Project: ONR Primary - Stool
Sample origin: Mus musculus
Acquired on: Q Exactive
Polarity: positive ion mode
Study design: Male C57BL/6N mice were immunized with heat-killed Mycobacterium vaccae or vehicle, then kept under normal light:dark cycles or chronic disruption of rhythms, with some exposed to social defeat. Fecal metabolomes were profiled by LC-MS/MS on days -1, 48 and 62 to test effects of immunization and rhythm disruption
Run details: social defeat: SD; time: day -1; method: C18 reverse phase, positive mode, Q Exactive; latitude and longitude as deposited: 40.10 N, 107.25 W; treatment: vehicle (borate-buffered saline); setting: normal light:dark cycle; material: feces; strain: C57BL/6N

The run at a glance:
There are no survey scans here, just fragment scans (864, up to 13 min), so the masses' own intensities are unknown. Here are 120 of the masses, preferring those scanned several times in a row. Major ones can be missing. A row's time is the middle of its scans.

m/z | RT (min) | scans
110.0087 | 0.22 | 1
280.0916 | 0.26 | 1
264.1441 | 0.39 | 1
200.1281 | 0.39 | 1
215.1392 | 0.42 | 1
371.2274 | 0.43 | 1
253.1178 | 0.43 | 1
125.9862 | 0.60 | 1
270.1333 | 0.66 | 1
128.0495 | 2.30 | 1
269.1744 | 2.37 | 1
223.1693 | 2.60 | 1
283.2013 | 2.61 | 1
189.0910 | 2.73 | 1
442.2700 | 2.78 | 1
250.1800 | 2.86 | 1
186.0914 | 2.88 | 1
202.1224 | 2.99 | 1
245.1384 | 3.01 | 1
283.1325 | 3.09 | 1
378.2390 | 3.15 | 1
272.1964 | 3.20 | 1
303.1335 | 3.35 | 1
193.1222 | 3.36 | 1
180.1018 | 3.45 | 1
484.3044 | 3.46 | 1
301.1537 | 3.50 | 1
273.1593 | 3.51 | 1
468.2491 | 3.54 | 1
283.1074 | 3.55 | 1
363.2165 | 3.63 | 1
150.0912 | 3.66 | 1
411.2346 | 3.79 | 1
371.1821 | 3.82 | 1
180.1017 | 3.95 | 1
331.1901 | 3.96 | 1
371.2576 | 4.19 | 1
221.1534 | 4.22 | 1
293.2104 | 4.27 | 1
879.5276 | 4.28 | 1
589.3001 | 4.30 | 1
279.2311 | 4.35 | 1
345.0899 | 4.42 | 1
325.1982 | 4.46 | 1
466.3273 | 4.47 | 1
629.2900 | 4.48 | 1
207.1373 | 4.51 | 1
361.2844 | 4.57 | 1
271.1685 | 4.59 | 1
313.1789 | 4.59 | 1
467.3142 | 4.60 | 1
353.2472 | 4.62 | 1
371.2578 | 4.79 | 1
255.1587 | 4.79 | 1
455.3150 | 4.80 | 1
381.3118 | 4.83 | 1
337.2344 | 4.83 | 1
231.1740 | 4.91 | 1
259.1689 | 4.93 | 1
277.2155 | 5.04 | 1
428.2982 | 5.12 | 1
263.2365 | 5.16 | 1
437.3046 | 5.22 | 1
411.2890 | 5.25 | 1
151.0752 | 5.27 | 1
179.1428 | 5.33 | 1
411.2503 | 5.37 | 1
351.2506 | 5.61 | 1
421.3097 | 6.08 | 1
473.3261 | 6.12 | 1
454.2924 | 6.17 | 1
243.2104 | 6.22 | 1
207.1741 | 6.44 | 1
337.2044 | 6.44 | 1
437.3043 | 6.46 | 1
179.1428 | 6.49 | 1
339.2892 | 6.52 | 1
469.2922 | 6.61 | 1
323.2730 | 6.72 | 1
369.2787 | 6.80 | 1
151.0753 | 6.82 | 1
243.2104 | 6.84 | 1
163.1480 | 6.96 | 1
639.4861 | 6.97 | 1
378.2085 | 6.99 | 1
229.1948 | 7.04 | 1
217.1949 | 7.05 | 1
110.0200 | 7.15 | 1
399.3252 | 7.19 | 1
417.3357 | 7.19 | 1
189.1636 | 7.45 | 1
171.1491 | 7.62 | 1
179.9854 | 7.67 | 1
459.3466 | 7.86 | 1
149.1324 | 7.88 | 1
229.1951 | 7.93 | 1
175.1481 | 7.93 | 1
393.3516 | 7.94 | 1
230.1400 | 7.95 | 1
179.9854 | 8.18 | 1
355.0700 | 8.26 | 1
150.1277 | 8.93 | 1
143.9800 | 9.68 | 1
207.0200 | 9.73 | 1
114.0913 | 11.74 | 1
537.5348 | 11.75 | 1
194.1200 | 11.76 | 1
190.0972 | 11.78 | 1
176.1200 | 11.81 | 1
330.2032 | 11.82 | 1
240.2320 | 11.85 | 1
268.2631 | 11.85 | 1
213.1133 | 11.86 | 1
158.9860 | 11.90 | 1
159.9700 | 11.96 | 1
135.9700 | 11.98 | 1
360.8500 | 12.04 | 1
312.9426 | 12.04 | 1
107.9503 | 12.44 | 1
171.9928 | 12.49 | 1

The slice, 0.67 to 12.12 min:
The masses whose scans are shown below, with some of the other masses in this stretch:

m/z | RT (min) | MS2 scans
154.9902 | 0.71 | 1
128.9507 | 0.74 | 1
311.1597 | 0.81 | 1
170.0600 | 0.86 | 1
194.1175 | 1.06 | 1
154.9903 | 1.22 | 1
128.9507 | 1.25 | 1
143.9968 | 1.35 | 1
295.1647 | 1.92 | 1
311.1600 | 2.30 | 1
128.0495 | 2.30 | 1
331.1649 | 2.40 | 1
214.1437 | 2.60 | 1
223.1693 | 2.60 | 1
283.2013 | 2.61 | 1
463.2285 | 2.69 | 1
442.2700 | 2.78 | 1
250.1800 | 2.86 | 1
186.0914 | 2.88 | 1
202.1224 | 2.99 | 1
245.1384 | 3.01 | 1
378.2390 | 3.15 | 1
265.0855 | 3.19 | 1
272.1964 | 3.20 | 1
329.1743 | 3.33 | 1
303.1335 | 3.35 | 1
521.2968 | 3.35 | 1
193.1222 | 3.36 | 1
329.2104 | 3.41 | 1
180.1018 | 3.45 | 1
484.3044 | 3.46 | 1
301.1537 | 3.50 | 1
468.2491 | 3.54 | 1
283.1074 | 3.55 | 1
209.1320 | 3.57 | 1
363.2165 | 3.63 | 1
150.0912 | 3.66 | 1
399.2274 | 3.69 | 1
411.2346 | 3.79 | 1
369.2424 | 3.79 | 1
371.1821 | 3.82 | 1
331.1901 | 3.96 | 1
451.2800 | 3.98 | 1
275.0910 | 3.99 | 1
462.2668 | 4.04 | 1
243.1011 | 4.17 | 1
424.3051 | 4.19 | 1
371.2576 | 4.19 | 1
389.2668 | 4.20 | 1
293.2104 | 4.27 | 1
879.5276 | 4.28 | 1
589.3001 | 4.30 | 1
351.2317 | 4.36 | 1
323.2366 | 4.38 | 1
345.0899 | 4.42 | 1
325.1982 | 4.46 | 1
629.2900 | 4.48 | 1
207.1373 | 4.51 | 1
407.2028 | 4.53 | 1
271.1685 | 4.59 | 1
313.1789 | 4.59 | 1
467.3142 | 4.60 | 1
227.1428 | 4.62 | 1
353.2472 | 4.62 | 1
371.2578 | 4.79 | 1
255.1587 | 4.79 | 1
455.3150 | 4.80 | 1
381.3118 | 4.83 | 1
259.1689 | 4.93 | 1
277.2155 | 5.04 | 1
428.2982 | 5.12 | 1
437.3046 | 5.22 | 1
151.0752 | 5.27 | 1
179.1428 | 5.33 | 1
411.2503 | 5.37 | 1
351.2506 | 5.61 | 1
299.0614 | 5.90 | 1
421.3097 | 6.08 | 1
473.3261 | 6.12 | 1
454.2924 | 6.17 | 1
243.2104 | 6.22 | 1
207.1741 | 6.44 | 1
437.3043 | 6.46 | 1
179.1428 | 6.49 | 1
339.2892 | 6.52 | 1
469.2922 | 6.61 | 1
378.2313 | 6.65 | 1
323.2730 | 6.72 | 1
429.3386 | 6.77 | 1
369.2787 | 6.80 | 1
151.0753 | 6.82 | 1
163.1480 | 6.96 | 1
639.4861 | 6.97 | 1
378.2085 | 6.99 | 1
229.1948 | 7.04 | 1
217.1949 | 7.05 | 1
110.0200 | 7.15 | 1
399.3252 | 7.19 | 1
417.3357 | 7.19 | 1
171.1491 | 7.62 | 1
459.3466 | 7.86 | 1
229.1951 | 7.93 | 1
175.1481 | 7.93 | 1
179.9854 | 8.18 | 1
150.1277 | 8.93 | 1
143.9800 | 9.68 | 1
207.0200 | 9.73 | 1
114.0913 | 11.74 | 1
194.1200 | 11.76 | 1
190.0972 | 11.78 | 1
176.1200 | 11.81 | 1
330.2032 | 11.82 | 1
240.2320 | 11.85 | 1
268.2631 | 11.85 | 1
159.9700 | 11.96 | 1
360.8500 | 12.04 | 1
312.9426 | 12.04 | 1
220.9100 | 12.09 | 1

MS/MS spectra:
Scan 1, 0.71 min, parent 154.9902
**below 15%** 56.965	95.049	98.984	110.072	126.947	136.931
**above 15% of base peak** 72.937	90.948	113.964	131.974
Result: Reads as inorganic or metal-containing ion.

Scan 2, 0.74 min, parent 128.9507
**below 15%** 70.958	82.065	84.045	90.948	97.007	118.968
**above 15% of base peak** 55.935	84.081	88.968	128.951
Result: Reads as inorganic or metal-containing ion.

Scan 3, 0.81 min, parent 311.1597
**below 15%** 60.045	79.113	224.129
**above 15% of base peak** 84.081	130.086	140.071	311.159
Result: Composition C15H23N2O5+; not identified further.
Annotated peaks:
- 60.045 C2H6NO+
- 84.081 C5H10N+
- 130.086 C6H12NO2+
- 140.071 C7H10NO2+
- 311.159 C15H23N2O5+ (precursor)

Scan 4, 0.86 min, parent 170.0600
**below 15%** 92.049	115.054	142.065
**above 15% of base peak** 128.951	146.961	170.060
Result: Composition C11H8NO+; not identified further.

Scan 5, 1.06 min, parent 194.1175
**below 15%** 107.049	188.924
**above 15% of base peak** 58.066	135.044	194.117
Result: [M]+ of C11H16NO2; best candidate, uncertain: (4-carboxyphenyl)methyl-trimethylazanium, C[N+](C)(C)Cc1ccc(C(=O)O)cc1.
Possible structures for C11H16NO2 [M]+ (probability):
- (4-carboxyphenyl)methyl-trimethylazanium, C[N+](C)(C)Cc1ccc(C(=O)O)cc1, p=58%
- (3-carboxyphenyl)methyl-trimethylazanium, C[N+](C)(C)Cc1cccc(C(=O)O)c1, p=6%
- none of these, p=36%
Annotated peaks:
- 58.066 C3H8N+
- 135.044 C8H7O2+ loss of C3H9N
- 194.117 C11H16NO2+ (precursor)

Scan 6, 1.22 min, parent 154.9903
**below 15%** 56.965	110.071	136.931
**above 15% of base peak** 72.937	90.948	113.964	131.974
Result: Reads as inorganic or metal-containing ion.

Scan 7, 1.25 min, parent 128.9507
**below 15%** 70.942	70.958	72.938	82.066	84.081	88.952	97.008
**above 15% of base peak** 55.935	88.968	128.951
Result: Reads as inorganic or metal-containing ion.

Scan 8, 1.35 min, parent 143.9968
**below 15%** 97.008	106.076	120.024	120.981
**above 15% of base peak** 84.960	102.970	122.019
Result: Reads as inorganic or metal-containing ion. This scan alone may not settle the call.

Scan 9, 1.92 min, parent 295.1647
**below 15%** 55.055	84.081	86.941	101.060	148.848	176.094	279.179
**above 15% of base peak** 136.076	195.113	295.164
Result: Composition C15H23N2O4+; not identified further.
Annotated peaks:
- 55.055 C4H7+
- 84.081 C5H10N+
- 101.060 C5H9O2+
- 136.076 C8H10NO+
- 176.094 C10H12N2O+•
- 195.113 C10H15N2O2+
- 295.164 C15H23N2O4+ (precursor)

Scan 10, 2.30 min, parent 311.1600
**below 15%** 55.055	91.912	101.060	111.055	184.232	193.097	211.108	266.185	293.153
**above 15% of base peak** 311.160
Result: Ion formula probably C15H23N2O5+.
Possible structures for C15H22N2O5 [M+H]+ (probability):
- 5-[[3-(4-carboxybutoxy)-2-pyridinyl]amino]pentanoic acid, O=C(O)CCCCNc1ncccc1OCCCCC(=O)O, p=31%
- O=C(O)CCCCN(CCCCC(=O)O)c1ncccc1O (in silico), p=3%
- none of these, p=66%
Annotated peaks:
- 55.055 C4H7+
- 101.060 C5H9O2+
- 111.055 C5H7N2O+
- 193.097 C10H13N2O2+
- 211.108 C10H15N2O3+
- 311.160 C15H23N2O5+ (precursor)

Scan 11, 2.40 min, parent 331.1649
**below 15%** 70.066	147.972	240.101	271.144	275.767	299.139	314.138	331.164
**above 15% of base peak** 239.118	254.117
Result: Ion formula probably C18H23N2O4+.
Annotated peaks:
- 70.066 C4H8N+
- 239.118 C15H15N2O+ loss of C3H8O3
- 240.101 C15H14NO2+ loss of C3H9NO2
- 254.117 C16H16NO2+ loss of C2H7NO2
- 271.144 C16H19N2O2+ loss of C2H4O2
- 299.139 C17H19N2O3+ loss of CH4O
- 314.138 C18H20NO4+ loss of NH3
- 331.164 C18H23N2O4+ (precursor)

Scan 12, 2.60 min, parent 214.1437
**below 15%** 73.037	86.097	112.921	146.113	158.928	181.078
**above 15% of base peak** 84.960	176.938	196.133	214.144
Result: Ion C11H20NO3+, likely [M+H]+ of C11H19NO3; structure open. This scan alone may not settle the call.
Annotated peaks:
- 86.097 C5H12N+
- 196.133 C11H18NO2+ loss of H2O
- 214.144 C11H20NO3+ (precursor)

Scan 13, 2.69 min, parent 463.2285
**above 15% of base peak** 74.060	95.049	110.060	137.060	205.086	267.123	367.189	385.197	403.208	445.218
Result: Ion formula probably C20H35N2O10+.
Annotated peaks:
- 74.060 C3H8NO+
- 95.049 C6H7O+
- 110.060 C6H8NO+
- 137.060 C8H9O2+
- 205.086 C12H13O3+
- 267.123 C14H19O5+
- 385.197 C18H29N2O7+ loss of C2H6O3
- 403.208 C18H31N2O8+ loss of C2H4O2
- 445.218 C20H33N2O9+ loss of H2O

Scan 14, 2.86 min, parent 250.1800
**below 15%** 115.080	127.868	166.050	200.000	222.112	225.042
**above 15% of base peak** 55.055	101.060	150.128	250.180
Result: Composition C15H24NO2+; not identified further.
Annotated peaks:
- 55.055 C4H7+
- 101.060 C5H9O2+
- 150.128 C10H16N+
- 250.180 C15H24NO2+ (precursor)

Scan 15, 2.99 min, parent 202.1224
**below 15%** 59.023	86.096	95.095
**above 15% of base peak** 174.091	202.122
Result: Ion C13H16NO+, likely [M+H]+ of C13H15NO; structure open.
Possible structures for C13H15NO [M+H]+ (probability):
- 6-ethoxy-2,4-dimethylquinoline, CCOc1ccc2nc(C)cc(C)c2c1, p=22%
- 3-ethoxy-1,8-dimethylisoquinoline, CCOc1cc2cccc(C)c2c(C)n1, p=7%
- 2-ethoxy-4,8-dimethylquinoline, CCOc1cc(C)c2cccc(C)c2n1, p=4%
- none of these, p=67%
Annotated peaks:
- 86.096 C5H12N+
- 174.091 C11H12NO+ loss of C2H4
- 202.122 C13H16NO+ (precursor)

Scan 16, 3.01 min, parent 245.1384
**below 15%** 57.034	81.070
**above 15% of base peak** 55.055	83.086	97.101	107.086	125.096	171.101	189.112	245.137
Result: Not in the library, but it fragments like Diethyl 2-methyl-3-oxosuccinate (CCOC(=O)C(=O)C(C)C(=O)OCC) offset by +42.0470 = +C3H6. Formula C12H20O5, [M+H]+. The scaffold is a hypothesis.
Annotated peaks:
- 55.055 C4H7+
- 57.034 C3H5O+
- 81.070 C6H9+
- 83.086 C6H11+
- 97.101 C7H13+
- 107.086 C8H11+
- 125.096 C8H13O+
- 171.101 C9H15O3+ loss of C3H6O2
- 189.112 C9H17O4+ loss of C3H4O
- 245.137 C12H21O5+ (precursor)

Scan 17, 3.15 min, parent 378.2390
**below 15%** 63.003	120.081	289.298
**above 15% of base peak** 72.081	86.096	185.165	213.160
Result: Ion C20H32N3O4+, likely [M+H]+ of C20H31N3O4; structure open. Class: Polypeptides.
Possible structures for C20H31N3O4 [M+H]+ (probability):
- Ile-Val-Phe, CCC(C)C(N)C(=O)NC(C(=O)NC(Cc1ccccc1)C(=O)O)C(C)C, p=44%
- Leu-Val-Phe, CC(C)CC(N)C(=O)NC(C(=O)NC(Cc1ccccc1)C(=O)O)C(C)C, p=4%
- Val-Ile-Phe, CCC(C)C(NC(=O)C(N)C(C)C)C(=O)NC(Cc1ccccc1)C(=O)O, p=3%
- none of these, p=49%
Annotated peaks:
- 72.081 C4H10N+
- 86.096 C5H12N+
- 120.081 C8H10N+
- 185.165 C10H21N2O+
- 213.160 C11H21N2O2+

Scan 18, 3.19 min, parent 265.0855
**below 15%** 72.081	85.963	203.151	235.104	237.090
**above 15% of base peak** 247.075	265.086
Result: Composition C17H13O3+; not identified further.
Annotated peaks:
- 237.090 C16H13O2+ loss of CO
- 247.075 C17H11O2+ loss of H2O
- 265.086 C17H13O3+ (precursor)

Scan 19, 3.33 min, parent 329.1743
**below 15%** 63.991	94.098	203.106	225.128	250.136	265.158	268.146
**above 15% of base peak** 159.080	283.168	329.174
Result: Composition C20H25O4+; not identified further.
Annotated peaks:
- 159.080 C11H11O+
- 203.106 C13H15O2+
- 225.128 C16H17O+
- 265.158 C19H21O+ loss of CH2O2 + H2O
- 283.168 C19H23O2+ loss of CH2O2
- 329.174 C20H25O4+ (precursor)

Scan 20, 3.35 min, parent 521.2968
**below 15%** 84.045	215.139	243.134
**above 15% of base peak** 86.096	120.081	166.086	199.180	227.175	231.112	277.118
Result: Ion C26H41N4O7+, likely [M+H]+ of C26H40N4O7; structure open.
Possible structures for C26H40N4O7 [M+H]+ (probability):
- CCC(C)C(N)C(=O)NC(C(=O)NC(CCC(=O)O)C(=O)NC(Cc1ccccc1)C(=O)O)C(C)CC (in silico), p=11%
- CCC(C)C(N)C(=O)NC(CC(C)C)C(=O)NC(CCC(=O)O)C(=O)NC(Cc1ccccc1)C(=O)O (in silico), p=4%
- CCC(C)C(NC(=O)C(N)CC(C)C)C(=O)NC(CCC(=O)O)C(=O)NC(Cc1ccccc1)C(=O)O (in silico), p=4%
- none of these, p=81%
Annotated peaks:
- 84.045 C4H6NO+
- 86.096 C5H12N+
- 120.081 C8H10N+
- 166.086 C9H12NO2+
- 199.180 C11H23N2O+
- 227.175 C12H23N2O2+
- 231.112 C13H15N2O2+
- 243.134 C11H19N2O4+
- 277.118 C14H17N2O4+

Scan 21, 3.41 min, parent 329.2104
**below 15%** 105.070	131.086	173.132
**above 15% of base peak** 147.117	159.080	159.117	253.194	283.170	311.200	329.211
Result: Composition C21H29O3+; not identified further.
Annotated peaks:
- 105.070 C8H9+
- 131.086 C10H11+
- 147.117 C11H15+
- 159.080 C11H11O+
- 159.117 C12H15+
- 173.132 C13H17+
- 253.194 C19H25+ loss of C2H4O3
- 283.170 C19H23O2+ loss of C2H6O
- 311.200 C21H27O2+ loss of H2O
- 329.211 C21H29O3+ (precursor)

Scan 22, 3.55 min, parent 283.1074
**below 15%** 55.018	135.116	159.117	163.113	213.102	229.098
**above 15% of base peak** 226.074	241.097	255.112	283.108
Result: Ion formula probably C16H15N2O3+. This ion alone may not settle the call.
Annotated peaks:
- 55.018 C3H3O+
- 213.102 C13H13N2O+ loss of C3H2O2
- 226.074 C13H10N2O2+•
- 241.097 C14H13N2O2+ loss of C2H2O
- 255.112 C15H15N2O2+ loss of CO
- 283.108 C16H15N2O3+ (precursor)

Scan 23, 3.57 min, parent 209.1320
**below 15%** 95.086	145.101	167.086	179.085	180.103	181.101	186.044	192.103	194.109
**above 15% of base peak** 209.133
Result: Composition C16H17+; not identified further. This scan alone may not settle the call.

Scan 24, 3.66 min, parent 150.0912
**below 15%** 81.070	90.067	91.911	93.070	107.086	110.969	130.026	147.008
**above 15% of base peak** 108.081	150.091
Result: Composition C9H12NO+; not identified further. This ion alone may not settle the call.
Annotated peaks:
- 81.070 C6H9+ loss of C3H3NO
- 93.070 C7H9+ loss of C2H3NO
- 107.086 C8H11+ loss of HNCO
- 108.081 C7H10N+ loss of C2H2O
- 150.091 C9H12NO+ (precursor)

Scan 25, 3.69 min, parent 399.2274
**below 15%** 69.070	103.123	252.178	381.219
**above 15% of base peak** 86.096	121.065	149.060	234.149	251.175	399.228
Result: Ion C23H31N2O4+, likely [M+H]+ of C23H30N2O4; structure open. Class: Phenols.
Annotated peaks:
- 69.070 C5H9+
- 86.096 C5H12N+
- 103.123 C5H15N2+
- 121.065 C8H9O+
- 149.060 C9H9O2+
- 234.149 C14H20NO2+
- 251.175 C14H23N2O2+
- 399.228 C23H31N2O4+ (precursor)

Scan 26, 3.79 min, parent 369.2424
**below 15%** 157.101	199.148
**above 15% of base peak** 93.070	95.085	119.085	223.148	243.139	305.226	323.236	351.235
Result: Ion C24H33O3+, likely [M+H-2H2O]+ of C24H36O5; structure open.
Annotated peaks:
- 93.070 C7H9+
- 95.085 C7H11+
- 119.085 C9H11+
- 157.101 C12H13+
- 199.148 C15H19+
- 223.148 C17H19+
- 243.139 C16H19O2+
- 305.226 C23H29+ loss of CH2O2 + H2O
- 323.236 C23H31O+ loss of CH2O2

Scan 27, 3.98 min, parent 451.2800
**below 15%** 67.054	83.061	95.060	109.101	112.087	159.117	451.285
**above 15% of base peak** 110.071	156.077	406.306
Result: Ion formula probably C24H39N2O6+. This ion alone may not settle the call.

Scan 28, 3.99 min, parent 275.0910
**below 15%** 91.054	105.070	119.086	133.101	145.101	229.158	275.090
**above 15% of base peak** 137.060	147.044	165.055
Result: Ion C15H15O5+, likely [M+H]+ of C15H14O5; structure open.
Possible structures for C15H14O5 [M+H]+ (probability):
- 1,2-bis(3,4-dihydroxyphenyl)propan-1-one, CC(C(=O)c1ccc(O)c(O)c1)c1ccc(O)c(O)c1, p=17%
- none of these, p=83%
Annotated peaks:
- 91.054 C7H7+
- 105.070 C8H9+
- 119.086 C9H11+
- 137.060 C8H9O2+
- 145.101 C11H13+
- 147.044 C9H7O2+
- 165.055 C9H9O3+
- 275.090 C15H15O5+ (precursor)

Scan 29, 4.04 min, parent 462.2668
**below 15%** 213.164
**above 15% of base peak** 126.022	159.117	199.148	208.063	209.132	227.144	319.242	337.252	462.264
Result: Level 3: related to the [M+H-2H2O]+ ion of taurohyocholic acid, CC(CCC(=O)NCCS(=O)(=O)O)C1CCC2C3C(O)C(O)C4CC(O)CCC4(C)C3CCC12C, with -H2O (-18.0106 Da). Ion formula C26H40NO4S+. The formula is firmer than the structure.
Annotated peaks:
- 126.022 C2H8NO3S+
- 159.117 C12H15+
- 199.148 C15H19+
- 208.063 C7H14NO4S+
- 209.132 C16H17+
- 213.164 C16H21+
- 227.144 C16H19O+
- 319.242 C24H31+
- 337.252 C24H33O+
- 462.264 C26H40NO4S+ (precursor)

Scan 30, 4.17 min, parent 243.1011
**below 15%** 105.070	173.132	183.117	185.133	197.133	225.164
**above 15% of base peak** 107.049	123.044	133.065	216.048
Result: Composition C15H15O3+; not identified further.
Annotated peaks:
- 105.070 C8H9+
- 107.049 C7H7O+
- 123.044 C7H7O2+
- 133.065 C9H9O+

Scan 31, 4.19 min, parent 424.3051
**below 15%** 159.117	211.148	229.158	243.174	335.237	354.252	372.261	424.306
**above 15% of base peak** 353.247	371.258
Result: [M+NH4]+ of C24H38O5; probably 3-Dehydrocholic acid, CC(CCC(=O)O)C1CCC2C3C(O)CC4CC(=O)CCC4(C)C3CC(O)C12C or a near isomer.
Possible structures for C24H38O5 [M+NH4]+ (probability):
- 3-Dehydrocholic acid, CC(CCC(=O)O)C1CCC2C3C(O)CC4CC(=O)CCC4(C)C3CC(O)C12C, p=39%
- none of these, p=61%
Annotated peaks:
- 335.237 C24H31O+
- 353.247 C24H33O2+
- 371.258 C24H35O3+ loss of 2 H2O + NH3
- 424.306 C24H42NO5+ (precursor)

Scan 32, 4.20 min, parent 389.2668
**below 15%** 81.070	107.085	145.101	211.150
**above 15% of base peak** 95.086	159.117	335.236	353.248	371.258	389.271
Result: Appears at about the same time as scan 31, and together they fit one molecule, C24H38O5, as [M+NH4]+ there and [M+H-H2O]+ here. The ion is then C24H37O4+.
Annotated peaks:
- 81.070 C6H9+
- 95.086 C7H11+
- 107.085 C8H11+
- 145.101 C11H13+
- 159.117 C12H15+
- 335.236 C24H31O+ loss of 3 H2O
- 353.248 C24H33O2+ loss of 2 H2O
- 371.258 C24H35O3+ loss of H2O
- 389.271 C24H37O4+ (precursor)

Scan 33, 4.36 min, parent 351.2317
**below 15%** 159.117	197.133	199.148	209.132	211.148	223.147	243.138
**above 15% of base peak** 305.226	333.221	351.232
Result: Composition C24H31O2+; not identified further.
Annotated peaks:
- 159.117 C12H15+
- 197.133 C15H17+
- 199.148 C15H19+
- 209.132 C16H17+
- 211.148 C16H19+
- 223.147 C17H19+
- 243.138 C16H19O2+
- 305.226 C23H29+ loss of CH2O2
- 333.221 C24H29O+ loss of H2O
- 351.232 C24H31O2+ (precursor)

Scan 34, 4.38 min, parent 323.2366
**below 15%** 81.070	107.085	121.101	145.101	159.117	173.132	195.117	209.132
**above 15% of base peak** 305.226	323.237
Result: Composition C23H31O+; not identified further.
Annotated peaks:
- 81.070 C6H9+
- 107.085 C8H11+
- 121.101 C9H13+
- 145.101 C11H13+
- 159.117 C12H15+
- 173.132 C13H17+
- 195.117 C15H15+
- 209.132 C16H17+
- 305.226 C23H29+ loss of H2O
- 323.237 C23H31O+ (precursor)

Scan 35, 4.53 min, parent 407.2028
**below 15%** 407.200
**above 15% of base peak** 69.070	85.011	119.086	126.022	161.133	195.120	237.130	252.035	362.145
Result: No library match. No formula scored well. Precursor loses C2H7N to 362.145. Small ions: 161.133 C12H17+, 119.086 C9H11+, 69.070 C5H9+.

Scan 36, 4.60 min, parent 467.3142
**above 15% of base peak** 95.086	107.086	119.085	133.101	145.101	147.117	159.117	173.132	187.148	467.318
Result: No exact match. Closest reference: Asiatic Acid, CC1CCC2(C(=O)O)CCC3(C)C(=CCC4C5(C)CC(O)C(O)C(C)(CO)C5CCC43C)C2C1C ([M+H-H2O]+ 471.3469), shifted by -4.0313 (-H4). That gives C30H43O4+. The link is tentative.
Annotated peaks:
- 95.086 C7H11+
- 107.086 C8H11+
- 119.085 C9H11+
- 133.101 C10H13+
- 145.101 C11H13+
- 147.117 C11H15+
- 159.117 C12H15+
- 173.132 C13H17+
- 187.148 C14H19+
- 467.318 C30H43O4+ (precursor)

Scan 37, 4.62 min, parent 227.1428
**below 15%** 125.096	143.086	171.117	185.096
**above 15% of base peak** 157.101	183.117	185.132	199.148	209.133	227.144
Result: Composition C16H19O+; not identified further.
Annotated peaks:
- 125.096 C8H13O+
- 143.086 C11H11+ loss of C5H8O
- 157.101 C12H13+ loss of C4H6O
- 171.117 C13H15+ loss of C3H4O
- 183.117 C14H15+ loss of C2H4O
- 185.096 C13H13O+ loss of C3H6
- 185.132 C14H17+ loss of C2H2O
- 199.148 C15H19+ loss of CO
- 209.133 C16H17+ loss of H2O
- 227.144 C16H19O+ (precursor)

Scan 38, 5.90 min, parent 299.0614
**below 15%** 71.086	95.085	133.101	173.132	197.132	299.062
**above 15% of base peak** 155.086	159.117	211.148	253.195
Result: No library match. No formula scored well. Small ions: 95.085 C7H11+, 71.086 C5H11+.

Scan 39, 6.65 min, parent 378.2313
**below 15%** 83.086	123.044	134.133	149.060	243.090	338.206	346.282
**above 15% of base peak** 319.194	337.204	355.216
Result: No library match. No formula scored well. Small ions: 123.044 C7H7O2+, 83.086 C6H11+.

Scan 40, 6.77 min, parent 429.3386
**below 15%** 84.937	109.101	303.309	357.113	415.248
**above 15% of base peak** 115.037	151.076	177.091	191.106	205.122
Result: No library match. No formula scored well. Small ions: 151.076 C9H11O2+, 109.101 C8H13+.

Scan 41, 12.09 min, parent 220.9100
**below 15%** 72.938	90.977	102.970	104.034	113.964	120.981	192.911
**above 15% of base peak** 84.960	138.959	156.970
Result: Reads as inorganic or metal-containing ion.

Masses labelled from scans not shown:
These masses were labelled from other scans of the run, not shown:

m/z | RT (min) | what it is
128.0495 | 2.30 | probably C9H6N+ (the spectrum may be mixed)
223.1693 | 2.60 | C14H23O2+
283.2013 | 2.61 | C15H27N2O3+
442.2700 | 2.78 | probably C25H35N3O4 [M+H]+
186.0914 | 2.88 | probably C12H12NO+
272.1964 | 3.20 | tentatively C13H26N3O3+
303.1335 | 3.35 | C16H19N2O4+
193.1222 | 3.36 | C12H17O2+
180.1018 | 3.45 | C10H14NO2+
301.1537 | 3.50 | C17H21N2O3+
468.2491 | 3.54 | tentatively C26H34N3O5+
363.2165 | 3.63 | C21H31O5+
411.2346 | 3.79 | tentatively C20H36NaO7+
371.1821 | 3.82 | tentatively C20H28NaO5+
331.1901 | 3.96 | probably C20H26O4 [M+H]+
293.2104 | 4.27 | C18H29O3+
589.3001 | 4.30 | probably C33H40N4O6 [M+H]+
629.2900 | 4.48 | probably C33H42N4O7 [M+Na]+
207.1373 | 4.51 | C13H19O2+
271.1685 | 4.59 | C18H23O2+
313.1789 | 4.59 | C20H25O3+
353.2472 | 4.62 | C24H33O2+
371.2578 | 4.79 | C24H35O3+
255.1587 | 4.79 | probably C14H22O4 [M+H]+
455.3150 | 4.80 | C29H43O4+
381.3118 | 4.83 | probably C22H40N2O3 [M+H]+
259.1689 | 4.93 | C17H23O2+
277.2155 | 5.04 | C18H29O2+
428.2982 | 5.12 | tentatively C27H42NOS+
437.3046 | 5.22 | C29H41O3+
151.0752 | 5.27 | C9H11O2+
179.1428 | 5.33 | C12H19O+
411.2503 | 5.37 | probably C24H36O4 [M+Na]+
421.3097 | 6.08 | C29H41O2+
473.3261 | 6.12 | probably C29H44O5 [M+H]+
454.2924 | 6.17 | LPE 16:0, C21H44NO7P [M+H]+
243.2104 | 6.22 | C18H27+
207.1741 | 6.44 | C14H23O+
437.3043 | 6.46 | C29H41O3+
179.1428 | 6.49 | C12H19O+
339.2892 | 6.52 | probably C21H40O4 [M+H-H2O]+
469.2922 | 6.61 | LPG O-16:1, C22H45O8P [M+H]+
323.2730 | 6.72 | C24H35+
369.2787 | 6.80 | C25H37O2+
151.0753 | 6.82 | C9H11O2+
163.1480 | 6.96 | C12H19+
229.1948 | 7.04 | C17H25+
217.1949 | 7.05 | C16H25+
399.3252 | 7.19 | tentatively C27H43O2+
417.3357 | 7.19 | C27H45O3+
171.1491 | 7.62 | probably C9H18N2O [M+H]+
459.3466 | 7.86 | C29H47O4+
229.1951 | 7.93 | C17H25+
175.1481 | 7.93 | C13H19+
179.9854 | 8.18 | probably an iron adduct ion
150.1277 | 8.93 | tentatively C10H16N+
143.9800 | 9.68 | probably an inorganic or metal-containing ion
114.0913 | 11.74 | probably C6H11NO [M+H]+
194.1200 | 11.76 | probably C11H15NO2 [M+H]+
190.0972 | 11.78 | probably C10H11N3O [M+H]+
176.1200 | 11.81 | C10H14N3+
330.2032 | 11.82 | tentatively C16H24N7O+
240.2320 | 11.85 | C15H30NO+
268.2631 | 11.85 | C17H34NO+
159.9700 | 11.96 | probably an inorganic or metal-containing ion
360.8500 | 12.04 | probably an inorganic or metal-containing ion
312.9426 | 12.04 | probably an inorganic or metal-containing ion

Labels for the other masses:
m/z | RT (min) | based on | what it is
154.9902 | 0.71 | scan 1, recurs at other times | probably an inorganic or metal-containing ion (perhaps background, or a peak's tail)
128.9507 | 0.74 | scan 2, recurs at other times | probably an inorganic or metal-containing ion (perhaps background, or a peak's tail)
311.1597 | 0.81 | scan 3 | C15H23N2O5+
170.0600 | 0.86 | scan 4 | probably C11H8NO+
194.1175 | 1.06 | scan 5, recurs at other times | tentatively (4-carboxyphenyl)methyl-trimethylazanium, C11H16NO2 [M]+, usually a lab contaminant (perhaps background, or a peak's tail)
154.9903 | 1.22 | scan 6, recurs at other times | probably an inorganic or metal-containing ion (perhaps background, or a peak's tail)
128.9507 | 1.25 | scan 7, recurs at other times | probably an inorganic or metal-containing ion (perhaps background, or a peak's tail)
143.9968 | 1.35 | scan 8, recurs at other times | probably an inorganic or metal-containing ion (perhaps background, or a peak's tail)
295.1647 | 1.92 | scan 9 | C15H23N2O4+
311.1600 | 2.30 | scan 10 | tentatively C15H23N2O5+
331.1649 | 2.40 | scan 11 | tentatively C18H23N2O4+
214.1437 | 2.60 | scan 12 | probably C11H19NO3 [M+H]+
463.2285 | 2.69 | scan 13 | tentatively C20H35N2O10+
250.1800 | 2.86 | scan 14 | C15H24NO2+
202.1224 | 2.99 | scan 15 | probably C13H15NO [M+H]+
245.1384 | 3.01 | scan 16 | probably C12H20O5 [M+H]+
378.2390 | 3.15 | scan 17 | probably C20H31N3O4 [M+H]+
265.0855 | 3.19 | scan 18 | C17H13O3+
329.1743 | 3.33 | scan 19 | C20H25O4+
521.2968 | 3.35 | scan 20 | probably C26H40N4O7 [M+H]+
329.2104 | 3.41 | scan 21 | C21H29O3+
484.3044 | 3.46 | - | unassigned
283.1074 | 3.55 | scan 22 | tentatively C16H15N2O3+
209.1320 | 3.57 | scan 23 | probably C16H17+
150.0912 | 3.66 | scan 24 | probably C9H12NO+
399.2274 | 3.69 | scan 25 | probably C23H30N2O4 [M+H]+
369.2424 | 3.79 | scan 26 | probably C24H36O5 [M+H-2H2O]+
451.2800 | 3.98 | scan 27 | tentatively C24H39N2O6+
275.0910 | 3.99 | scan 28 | probably C15H14O5 [M+H]+
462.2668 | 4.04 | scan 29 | C26H40NO4S+
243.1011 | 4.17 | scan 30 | C15H15O3+
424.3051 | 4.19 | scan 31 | likely 3-Dehydrocholic acid or an isomer, C24H38O5 [M+NH4]+
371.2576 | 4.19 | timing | probably [M+H-2H2O]+ of the molecule that gives 424.3051 (likely 3-Dehydrocholic acid or an isomer)
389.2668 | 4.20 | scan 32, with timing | probably [M+H-H2O]+ of the molecule that gives 424.3051 (likely 3-Dehydrocholic acid or an isomer)
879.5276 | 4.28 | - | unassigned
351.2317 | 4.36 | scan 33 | C24H31O2+
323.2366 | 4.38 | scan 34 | C23H31O+
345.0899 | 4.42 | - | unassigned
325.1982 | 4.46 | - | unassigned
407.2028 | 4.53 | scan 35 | unassigned
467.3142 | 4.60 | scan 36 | C30H43O4+
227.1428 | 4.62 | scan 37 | C16H19O+
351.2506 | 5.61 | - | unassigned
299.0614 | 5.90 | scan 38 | unassigned
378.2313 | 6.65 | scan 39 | unassigned
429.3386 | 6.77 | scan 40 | unassigned
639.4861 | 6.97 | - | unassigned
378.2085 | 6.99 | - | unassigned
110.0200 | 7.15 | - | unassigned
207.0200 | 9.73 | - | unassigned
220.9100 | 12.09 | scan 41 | probably an inorganic or metal-containing ion

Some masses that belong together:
- At 4.19 min, 3 masses probably come from one molecule, likely 3-Dehydrocholic acid or an isomer (C24H38O5): 424.3051 [M+NH4]+, 389.2668 [M+H-H2O]+ and 371.2576 [M+H-2H2O]+.